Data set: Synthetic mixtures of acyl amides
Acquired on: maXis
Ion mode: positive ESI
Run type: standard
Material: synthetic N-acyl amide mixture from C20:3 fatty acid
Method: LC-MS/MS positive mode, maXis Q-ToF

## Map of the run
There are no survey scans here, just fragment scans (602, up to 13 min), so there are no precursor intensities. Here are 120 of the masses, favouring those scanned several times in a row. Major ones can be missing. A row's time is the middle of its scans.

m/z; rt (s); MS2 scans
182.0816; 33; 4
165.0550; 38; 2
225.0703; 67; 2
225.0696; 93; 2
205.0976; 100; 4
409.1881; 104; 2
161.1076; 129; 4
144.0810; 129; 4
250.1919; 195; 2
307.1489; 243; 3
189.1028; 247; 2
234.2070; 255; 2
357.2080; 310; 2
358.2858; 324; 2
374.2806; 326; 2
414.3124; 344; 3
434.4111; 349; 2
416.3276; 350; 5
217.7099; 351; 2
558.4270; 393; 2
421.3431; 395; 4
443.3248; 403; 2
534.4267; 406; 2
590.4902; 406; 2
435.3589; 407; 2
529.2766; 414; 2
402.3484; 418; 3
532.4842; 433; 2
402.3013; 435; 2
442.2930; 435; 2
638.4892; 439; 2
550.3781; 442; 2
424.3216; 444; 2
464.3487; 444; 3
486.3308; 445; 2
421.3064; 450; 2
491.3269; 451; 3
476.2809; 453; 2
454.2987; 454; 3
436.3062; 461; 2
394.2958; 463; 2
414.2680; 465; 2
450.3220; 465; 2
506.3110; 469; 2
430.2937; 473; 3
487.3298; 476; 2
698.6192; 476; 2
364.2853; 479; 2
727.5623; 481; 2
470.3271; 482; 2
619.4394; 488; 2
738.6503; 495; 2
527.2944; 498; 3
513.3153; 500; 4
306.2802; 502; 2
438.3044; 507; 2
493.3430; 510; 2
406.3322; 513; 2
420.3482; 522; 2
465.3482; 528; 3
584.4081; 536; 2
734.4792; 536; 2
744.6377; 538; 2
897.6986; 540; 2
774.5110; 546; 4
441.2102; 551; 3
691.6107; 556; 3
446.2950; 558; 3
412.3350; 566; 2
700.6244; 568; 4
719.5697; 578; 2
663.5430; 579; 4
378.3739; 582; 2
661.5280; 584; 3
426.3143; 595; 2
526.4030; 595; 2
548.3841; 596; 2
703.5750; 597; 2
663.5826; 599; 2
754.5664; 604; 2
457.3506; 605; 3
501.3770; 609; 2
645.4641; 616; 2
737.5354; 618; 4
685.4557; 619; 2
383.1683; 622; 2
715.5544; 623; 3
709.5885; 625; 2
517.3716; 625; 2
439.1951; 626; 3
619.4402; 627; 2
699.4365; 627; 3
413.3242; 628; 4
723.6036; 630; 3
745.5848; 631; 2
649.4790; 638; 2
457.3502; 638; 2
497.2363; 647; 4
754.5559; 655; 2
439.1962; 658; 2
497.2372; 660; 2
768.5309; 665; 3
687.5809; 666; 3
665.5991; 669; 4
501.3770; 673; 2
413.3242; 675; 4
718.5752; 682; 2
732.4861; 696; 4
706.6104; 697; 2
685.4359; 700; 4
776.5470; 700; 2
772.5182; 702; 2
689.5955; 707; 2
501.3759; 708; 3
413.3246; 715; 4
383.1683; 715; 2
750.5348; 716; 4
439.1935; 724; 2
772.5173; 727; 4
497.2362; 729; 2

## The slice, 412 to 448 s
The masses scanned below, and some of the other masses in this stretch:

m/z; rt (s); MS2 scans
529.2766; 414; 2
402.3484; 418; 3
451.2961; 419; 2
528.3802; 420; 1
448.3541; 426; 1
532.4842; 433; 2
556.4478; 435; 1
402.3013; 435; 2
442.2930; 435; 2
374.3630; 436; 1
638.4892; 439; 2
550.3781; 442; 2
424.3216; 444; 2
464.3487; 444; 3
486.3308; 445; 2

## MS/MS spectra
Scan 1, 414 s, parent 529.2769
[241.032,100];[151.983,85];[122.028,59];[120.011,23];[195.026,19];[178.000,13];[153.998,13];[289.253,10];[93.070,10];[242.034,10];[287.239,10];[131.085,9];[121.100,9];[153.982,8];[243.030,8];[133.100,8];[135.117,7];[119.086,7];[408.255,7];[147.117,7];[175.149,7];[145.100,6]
Formula C26H44N2O5S2 ([M+H]+), rings plus double bonds: 6. No structure assigned.
Fragment ions:
  m/z 289.253 C20H33O+
  m/z 178.000 C5H8NO2S2+
  m/z 175.149 C13H19+
  m/z 151.983 C3H6NO2S2+
  m/z 147.117 C11H15+
  m/z 135.117 C10H15+
  m/z 133.100 C10H13+
  m/z 131.085 C10H11+
  m/z 122.028 C3H8NO2S+
  m/z 121.100 C9H13+
  m/z 120.011 C3H6NO2S+
  m/z 119.086 C9H11+
  m/z 93.070 C7H9+

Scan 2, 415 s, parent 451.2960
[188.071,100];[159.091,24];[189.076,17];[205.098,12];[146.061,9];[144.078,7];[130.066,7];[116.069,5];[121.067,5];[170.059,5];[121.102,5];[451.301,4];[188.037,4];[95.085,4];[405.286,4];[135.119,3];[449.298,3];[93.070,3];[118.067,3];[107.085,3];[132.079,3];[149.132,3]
Likely formula C28H38N2O3 ([M+H]+, ion C28H39N2O3+). Estimated probability 0.78.
Fragment ions:
  m/z 205.098 C11H13N2O2+
  m/z 188.071 C11H10NO2+
  m/z 146.061 C9H8NO+
  m/z 130.066 C9H8N+
  m/z 121.102 C9H13+

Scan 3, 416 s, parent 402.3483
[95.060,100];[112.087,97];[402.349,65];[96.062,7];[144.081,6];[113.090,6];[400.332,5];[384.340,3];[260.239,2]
Likely formula C25H43N3O ([M+H]+, ion C25H44N3O+). Estimated probability 0.99. Class: Fatty Acyls.
Fragment ions:
  m/z 402.349 C25H44N3O+ precursor
  m/z 112.087 C5H10N3+
  m/z 95.060 C5H7N2+
Ranked candidates for C25H43N3O [M+H]+:
  CCCCCC=CCC=CCCCCCCCCCC(=O)NCCc1ncc[nH]1 0.26
  other 0.74

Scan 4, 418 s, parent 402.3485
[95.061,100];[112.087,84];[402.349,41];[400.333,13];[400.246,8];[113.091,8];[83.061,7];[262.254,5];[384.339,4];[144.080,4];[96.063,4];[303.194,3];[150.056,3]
Likely formula C25H43N3O ([M+H]+, ion C25H44N3O+). Estimated probability 0.99. Class: Fatty Acyls.
Fragment ions:
  m/z 402.349 C25H44N3O+ precursor
  m/z 384.339 C25H42N3+ (H2O lost)
  m/z 262.254 C18H32N+
  m/z 112.087 C5H10N3+
  m/z 95.061 C5H7N2+
  m/z 83.061 C4H7N2+
Ranked candidates for C25H43N3O [M+H]+:
  CCCCCC=CCC=CCCCCCCCCCC(=O)NCCc1ncc[nH]1 0.26
  other 0.74

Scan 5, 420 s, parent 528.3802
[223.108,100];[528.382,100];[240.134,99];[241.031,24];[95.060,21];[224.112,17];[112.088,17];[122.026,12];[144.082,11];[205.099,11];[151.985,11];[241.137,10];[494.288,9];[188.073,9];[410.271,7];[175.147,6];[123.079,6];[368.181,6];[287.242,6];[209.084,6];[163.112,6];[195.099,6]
Best ion formula, uncertain: C31H50N3O4+. Estimated probability 0.52.
Fragment ions:
  m/z 528.382 C31H50N3O4+ precursor
  m/z 410.271 C26H36NO3+
  m/z 240.134 C11H18N3O3+
  m/z 223.108 C11H15N2O3+
  m/z 163.112 C11H15O+
  m/z 112.088 C5H10N3+
  m/z 95.060 C5H7N2+

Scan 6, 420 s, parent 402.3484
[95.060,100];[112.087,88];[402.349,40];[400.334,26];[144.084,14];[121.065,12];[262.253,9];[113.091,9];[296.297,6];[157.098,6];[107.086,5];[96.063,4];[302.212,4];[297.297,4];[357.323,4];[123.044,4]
Likely formula C25H43N3O ([M+H]+, ion C25H44N3O+). Estimated probability 0.97. Class: Fatty Acyls.
Fragment ions:
  m/z 402.349 C25H44N3O+ precursor
  m/z 262.253 C18H32N+
  m/z 121.065 C8H9O+
  m/z 112.087 C5H10N3+
  m/z 107.086 C8H11+
  m/z 95.060 C5H7N2+

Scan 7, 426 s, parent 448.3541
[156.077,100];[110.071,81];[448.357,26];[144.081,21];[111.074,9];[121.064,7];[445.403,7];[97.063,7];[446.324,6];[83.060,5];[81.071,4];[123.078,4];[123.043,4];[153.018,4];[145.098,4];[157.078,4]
C26H45N3O3, [M+H]+: *NC(Cc1ncc[nH]1)C(=O)O with * = one 20:1 acyl chain or an isomer (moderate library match). Double-bond position and branching are not determined.
Fragment ions:
  m/z 448.357 C26H46N3O3+ precursor
  m/z 156.077 C6H10N3O2+
  m/z 110.071 C5H8N3+
  m/z 83.060 C4H7N2+

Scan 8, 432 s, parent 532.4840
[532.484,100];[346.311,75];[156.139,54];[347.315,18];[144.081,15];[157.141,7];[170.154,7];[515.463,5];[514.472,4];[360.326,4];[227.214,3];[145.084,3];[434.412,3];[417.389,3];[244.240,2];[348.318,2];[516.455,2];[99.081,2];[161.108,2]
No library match. Candidate ion formulas, none certain: C33H62N3O2+, score 0.86. If right, neutral C33H61N3O2, [M+H]+. If C33H62N3O2+: assigned product ions: 514.472 C33H60N3O+, 360.326 C24H42NO+, 346.311 C23H40NO+, 170.154 C10H20NO+, 156.139 C9H18NO+.

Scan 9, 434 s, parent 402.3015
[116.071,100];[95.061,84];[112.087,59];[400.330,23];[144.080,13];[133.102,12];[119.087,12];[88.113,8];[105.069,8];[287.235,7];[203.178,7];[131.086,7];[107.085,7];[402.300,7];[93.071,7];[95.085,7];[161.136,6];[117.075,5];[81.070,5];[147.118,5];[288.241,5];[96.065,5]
Likely formula C25H39NO3 ([M+H]+, ion C25H40NO3+). Some main peaks are unassigned, so the spectrum may be mixed.

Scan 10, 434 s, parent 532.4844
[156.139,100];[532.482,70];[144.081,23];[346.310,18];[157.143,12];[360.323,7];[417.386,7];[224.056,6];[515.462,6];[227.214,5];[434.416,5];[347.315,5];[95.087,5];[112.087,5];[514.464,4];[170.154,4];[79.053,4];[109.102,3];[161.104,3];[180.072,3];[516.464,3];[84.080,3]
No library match. Candidate ion formulas, none certain: C33H62N3O2+, score 0.90. If right, neutral C33H61N3O2, [M+H]+. If C33H62N3O2+: assigned product ions: 417.386 C27H49N2O+, 346.310 C23H40NO+, 156.139 C9H18NO+, 112.087 C5H10N3+, 95.087 C7H11+.

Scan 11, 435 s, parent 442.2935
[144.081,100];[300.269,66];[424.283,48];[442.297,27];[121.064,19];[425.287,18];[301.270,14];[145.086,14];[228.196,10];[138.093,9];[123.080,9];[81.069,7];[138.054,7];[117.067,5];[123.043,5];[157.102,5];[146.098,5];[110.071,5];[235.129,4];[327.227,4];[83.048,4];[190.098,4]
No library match. No confident formula. Neutral losses: H2O to 424.283.

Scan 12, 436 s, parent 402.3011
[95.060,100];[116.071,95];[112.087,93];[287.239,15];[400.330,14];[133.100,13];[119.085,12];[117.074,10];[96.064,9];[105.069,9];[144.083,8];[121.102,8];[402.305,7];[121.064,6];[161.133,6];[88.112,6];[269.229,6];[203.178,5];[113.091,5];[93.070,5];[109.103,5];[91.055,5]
Likely formula C25H39NO3 ([M+H]+, ion C25H40NO3+).

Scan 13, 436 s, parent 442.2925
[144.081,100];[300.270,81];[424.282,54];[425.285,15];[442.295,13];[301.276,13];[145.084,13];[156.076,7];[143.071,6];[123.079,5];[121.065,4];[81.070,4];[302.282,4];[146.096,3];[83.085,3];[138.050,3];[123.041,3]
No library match. Candidate ion formulas, none certain: C22H40N3O6+, score 0.38; C25H41NNaO4+, score 0.09. Neutral losses: H2O to 424.282. Small ions: 143.071 C7H11O3+.

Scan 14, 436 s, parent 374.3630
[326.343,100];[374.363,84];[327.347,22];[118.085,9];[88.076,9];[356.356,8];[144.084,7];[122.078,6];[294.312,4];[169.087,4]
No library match. Candidate ion formulas, none certain: C22H48NO3+, score 0.89. If right, neutral C22H47NO3, [M+H]+. If C22H48NO3+: peaks explained: 326.343 C21H44NO+, 88.076 C4H10NO+.

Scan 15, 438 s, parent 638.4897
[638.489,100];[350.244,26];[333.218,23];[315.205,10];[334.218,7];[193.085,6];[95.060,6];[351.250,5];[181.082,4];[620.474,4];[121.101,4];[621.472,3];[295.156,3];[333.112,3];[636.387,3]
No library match. No confident formula. Small ions: 121.101 C9H13+, 95.060 C5H7N2+.

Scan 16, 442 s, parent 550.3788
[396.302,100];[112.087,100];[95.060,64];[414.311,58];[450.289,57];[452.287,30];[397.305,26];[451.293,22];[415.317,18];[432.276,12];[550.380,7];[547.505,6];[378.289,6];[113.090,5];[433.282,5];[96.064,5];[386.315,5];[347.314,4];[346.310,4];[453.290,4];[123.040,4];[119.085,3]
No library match. No confident formula. Small ions: 112.087 C5H10N3+, 95.060 C5H7N2+.

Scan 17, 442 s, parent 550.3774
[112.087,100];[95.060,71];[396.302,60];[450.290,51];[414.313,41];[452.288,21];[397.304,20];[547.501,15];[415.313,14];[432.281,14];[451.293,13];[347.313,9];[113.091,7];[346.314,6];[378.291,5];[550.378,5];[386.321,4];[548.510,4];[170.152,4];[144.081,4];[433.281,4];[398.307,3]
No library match. No confident formula. Small ions: 112.087 C5H10N3+, 95.060 C5H7N2+.

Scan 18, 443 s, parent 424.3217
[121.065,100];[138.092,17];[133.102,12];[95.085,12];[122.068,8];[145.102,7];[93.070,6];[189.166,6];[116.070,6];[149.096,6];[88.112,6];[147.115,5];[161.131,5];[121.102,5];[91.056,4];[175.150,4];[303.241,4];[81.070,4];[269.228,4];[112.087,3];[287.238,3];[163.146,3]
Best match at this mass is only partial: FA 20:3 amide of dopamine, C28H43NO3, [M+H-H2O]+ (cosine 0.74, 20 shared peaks). Candidate ion formulas, none certain: C28H42NO2+, score 0.77. If C28H42NO2+: fragments: 149.096 C10H13O+, 138.092 C8H12NO+, 133.102 C10H13+, 121.102 C9H13+, 121.065 C8H9O+, 116.070 C5H10NO2+, 95.085 C7H11+, 93.070 C7H9+, 88.112 C5H14N+.

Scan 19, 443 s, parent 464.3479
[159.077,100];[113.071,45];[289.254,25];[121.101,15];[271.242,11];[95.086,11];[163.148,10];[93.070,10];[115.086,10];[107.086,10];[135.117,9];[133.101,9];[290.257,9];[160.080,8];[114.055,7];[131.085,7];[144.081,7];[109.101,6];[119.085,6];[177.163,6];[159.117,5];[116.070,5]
Likely formula C26H45N3O4 ([M+H]+, ion C26H46N3O4+). Estimated probability 0.96. Class: Carboxylic acids and derivatives.
Fragment ions:
  m/z 289.254 C20H33O+
  m/z 271.242 C20H31+
  m/z 177.163 C13H21+
  m/z 163.148 C12H19+
  m/z 159.117 C12H15+
  m/z 159.077 C6H11N2O3+
  m/z 135.117 C10H15+
  m/z 133.101 C10H13+
  m/z 131.085 C10H11+
  m/z 121.101 C9H13+
  m/z 119.085 C9H11+
  m/z 116.070 C5H10NO2+
  m/z 115.086 C5H11N2O+
  m/z 114.055 C5H8NO2+
  m/z 113.071 C5H9N2O+
  m/z 109.101 C8H13+
  m/z 107.086 C8H11+
  m/z 95.086 C7H11+
  m/z 93.070 C7H9+

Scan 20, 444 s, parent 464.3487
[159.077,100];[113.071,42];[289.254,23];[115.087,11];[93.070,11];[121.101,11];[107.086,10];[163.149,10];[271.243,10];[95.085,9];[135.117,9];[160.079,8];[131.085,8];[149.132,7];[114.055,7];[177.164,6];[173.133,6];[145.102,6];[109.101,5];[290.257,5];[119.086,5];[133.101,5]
Likely formula C26H45N3O4 ([M+H]+, ion C26H46N3O4+). Estimated probability 0.96. Class: Carboxylic acids and derivatives.
Fragment ions:
  m/z 289.254 C20H33O+
  m/z 271.243 C20H31+
  m/z 177.164 C13H21+
  m/z 173.133 C13H17+
  m/z 163.149 C12H19+
  m/z 159.077 C6H11N2O3+
  m/z 149.132 C11H17+
  m/z 145.102 C11H13+
  m/z 135.117 C10H15+
  m/z 133.101 C10H13+
  m/z 131.085 C10H11+
  m/z 121.101 C9H13+
  m/z 119.086 C9H11+
  m/z 115.087 C5H11N2O+
  m/z 114.055 C5H8NO2+
  m/z 113.071 C5H9N2O+
  m/z 109.101 C8H13+
  m/z 107.086 C8H11+
  m/z 95.085 C7H11+
  m/z 93.070 C7H9+

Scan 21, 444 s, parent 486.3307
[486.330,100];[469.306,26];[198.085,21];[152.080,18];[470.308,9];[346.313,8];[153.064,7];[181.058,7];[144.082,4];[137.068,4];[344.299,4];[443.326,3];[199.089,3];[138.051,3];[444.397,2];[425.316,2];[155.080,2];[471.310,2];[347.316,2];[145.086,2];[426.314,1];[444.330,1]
Appears at about the same time as scan 19, and together they fit one molecule, C26H45N3O4, as [M+H]+ there and [M+Na]+ here. That would make the ion C26H45N3NaO4+.
Fragment ions:
  m/z 486.330 C26H45N3NaO4+ precursor
  m/z 469.306 C26H42N2NaO4+ (NH3 lost)
  m/z 443.326 C25H44N2NaO3+ (HNCO lost)
  m/z 198.085 C6H13N3NaO3+
  m/z 181.058 C6H10N2NaO3+
  m/z 155.080 C5H12N2NaO2+
  m/z 153.064 C5H10N2NaO2+
  m/z 152.080 C5H11N3NaO+
  m/z 137.068 C5H10N2NaO+

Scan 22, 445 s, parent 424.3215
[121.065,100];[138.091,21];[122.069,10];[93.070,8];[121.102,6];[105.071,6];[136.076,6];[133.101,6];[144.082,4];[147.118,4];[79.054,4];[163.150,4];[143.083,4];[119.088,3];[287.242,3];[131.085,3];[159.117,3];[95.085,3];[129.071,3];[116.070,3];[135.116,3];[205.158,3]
Likely formula C28H41NO2 ([M+H]+, ion C28H42NO2+). Estimated probability 0.94.
Fragment ions:
  m/z 147.118 C11H15+
  m/z 138.091 C8H12NO+
  m/z 136.076 C8H10NO+
  m/z 133.101 C10H13+
  m/z 121.065 C8H9O+
  m/z 93.070 C7H9+
  m/z 79.054 C6H7+

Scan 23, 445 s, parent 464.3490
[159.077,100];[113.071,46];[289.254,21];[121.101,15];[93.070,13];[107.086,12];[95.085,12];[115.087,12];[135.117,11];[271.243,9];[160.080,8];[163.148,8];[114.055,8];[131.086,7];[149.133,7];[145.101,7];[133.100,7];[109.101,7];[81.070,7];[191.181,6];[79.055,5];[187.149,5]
Likely formula C26H45N3O4 ([M+H]+, ion C26H46N3O4+). Estimated probability 0.96. Class: Carboxylic acids and derivatives.
Fragment ions:
  m/z 289.254 C20H33O+
  m/z 271.243 C20H31+
  m/z 191.181 C14H23+
  m/z 163.148 C12H19+
  m/z 159.077 C6H11N2O3+
  m/z 149.133 C11H17+
  m/z 145.101 C11H13+
  m/z 135.117 C10H15+
  m/z 133.100 C10H13+
  m/z 131.086 C10H11+
  m/z 121.101 C9H13+
  m/z 115.087 C5H11N2O+
  m/z 114.055 C5H8NO2+
  m/z 113.071 C5H9N2O+
  m/z 109.101 C8H13+
  m/z 107.086 C8H11+
  m/z 95.085 C7H11+
  m/z 93.070 C7H9+
  m/z 81.070 C6H9+
  m/z 79.055 C6H7+

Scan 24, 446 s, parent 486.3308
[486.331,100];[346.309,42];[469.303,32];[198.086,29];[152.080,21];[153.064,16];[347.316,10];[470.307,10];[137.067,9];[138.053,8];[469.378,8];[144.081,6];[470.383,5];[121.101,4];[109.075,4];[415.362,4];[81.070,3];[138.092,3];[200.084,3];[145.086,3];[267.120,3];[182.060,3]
Comes out with scan 19, and the two masses fit one molecule, C26H45N3O4, as [M+H]+ there and [M+Na]+ here. That would make the ion C26H45N3NaO4+.
Fragment ions:
  m/z 486.331 C26H45N3NaO4+ precursor
  m/z 469.303 C26H42N2NaO4+ (NH3 lost)
  m/z 347.316 C20H43O4+
  m/z 346.309 C21H41NNaO+
  m/z 198.086 C6H13N3NaO3+
  m/z 182.060 C12H8NO+
  m/z 153.064 C5H10N2NaO2+
  m/z 152.080 C5H11N3NaO+
  m/z 145.086 C7H13O3+
  m/z 138.092 C8H12NO+
  m/z 138.053 C5H9NNaO2+
  m/z 121.101 C9H13+
  m/z 81.070 C6H9+

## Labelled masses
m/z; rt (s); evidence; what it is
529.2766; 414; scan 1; probably C26H44N2O5S2 [M+H]+
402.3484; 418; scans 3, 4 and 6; probably C25H43N3O [M+H]+
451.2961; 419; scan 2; probably C28H38N2O3 [M+H]+
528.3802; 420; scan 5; tentatively C31H50N3O4+
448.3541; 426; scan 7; probably C26H45N3O3 [M+H]+
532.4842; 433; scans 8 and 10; unlabelled
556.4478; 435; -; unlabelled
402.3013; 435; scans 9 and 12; probably C25H39NO3 [M+H]+ (the spectrum may be mixed)
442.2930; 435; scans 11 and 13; unlabelled
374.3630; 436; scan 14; unlabelled
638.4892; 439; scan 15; unlabelled
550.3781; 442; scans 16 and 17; unlabelled
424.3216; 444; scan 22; probably C28H41NO2 [M+H]+
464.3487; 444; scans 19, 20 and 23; probably C26H45N3O4 [M+H]+
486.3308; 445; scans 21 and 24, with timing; probably [M+Na]+ of the molecule that gives 464.3487 (C26H45N3O4)

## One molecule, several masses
- At 444 s, 2 masses probably come from one molecule, C26H45N3O4: 464.3487 [M+H]+ and 486.3308 [M+Na]+.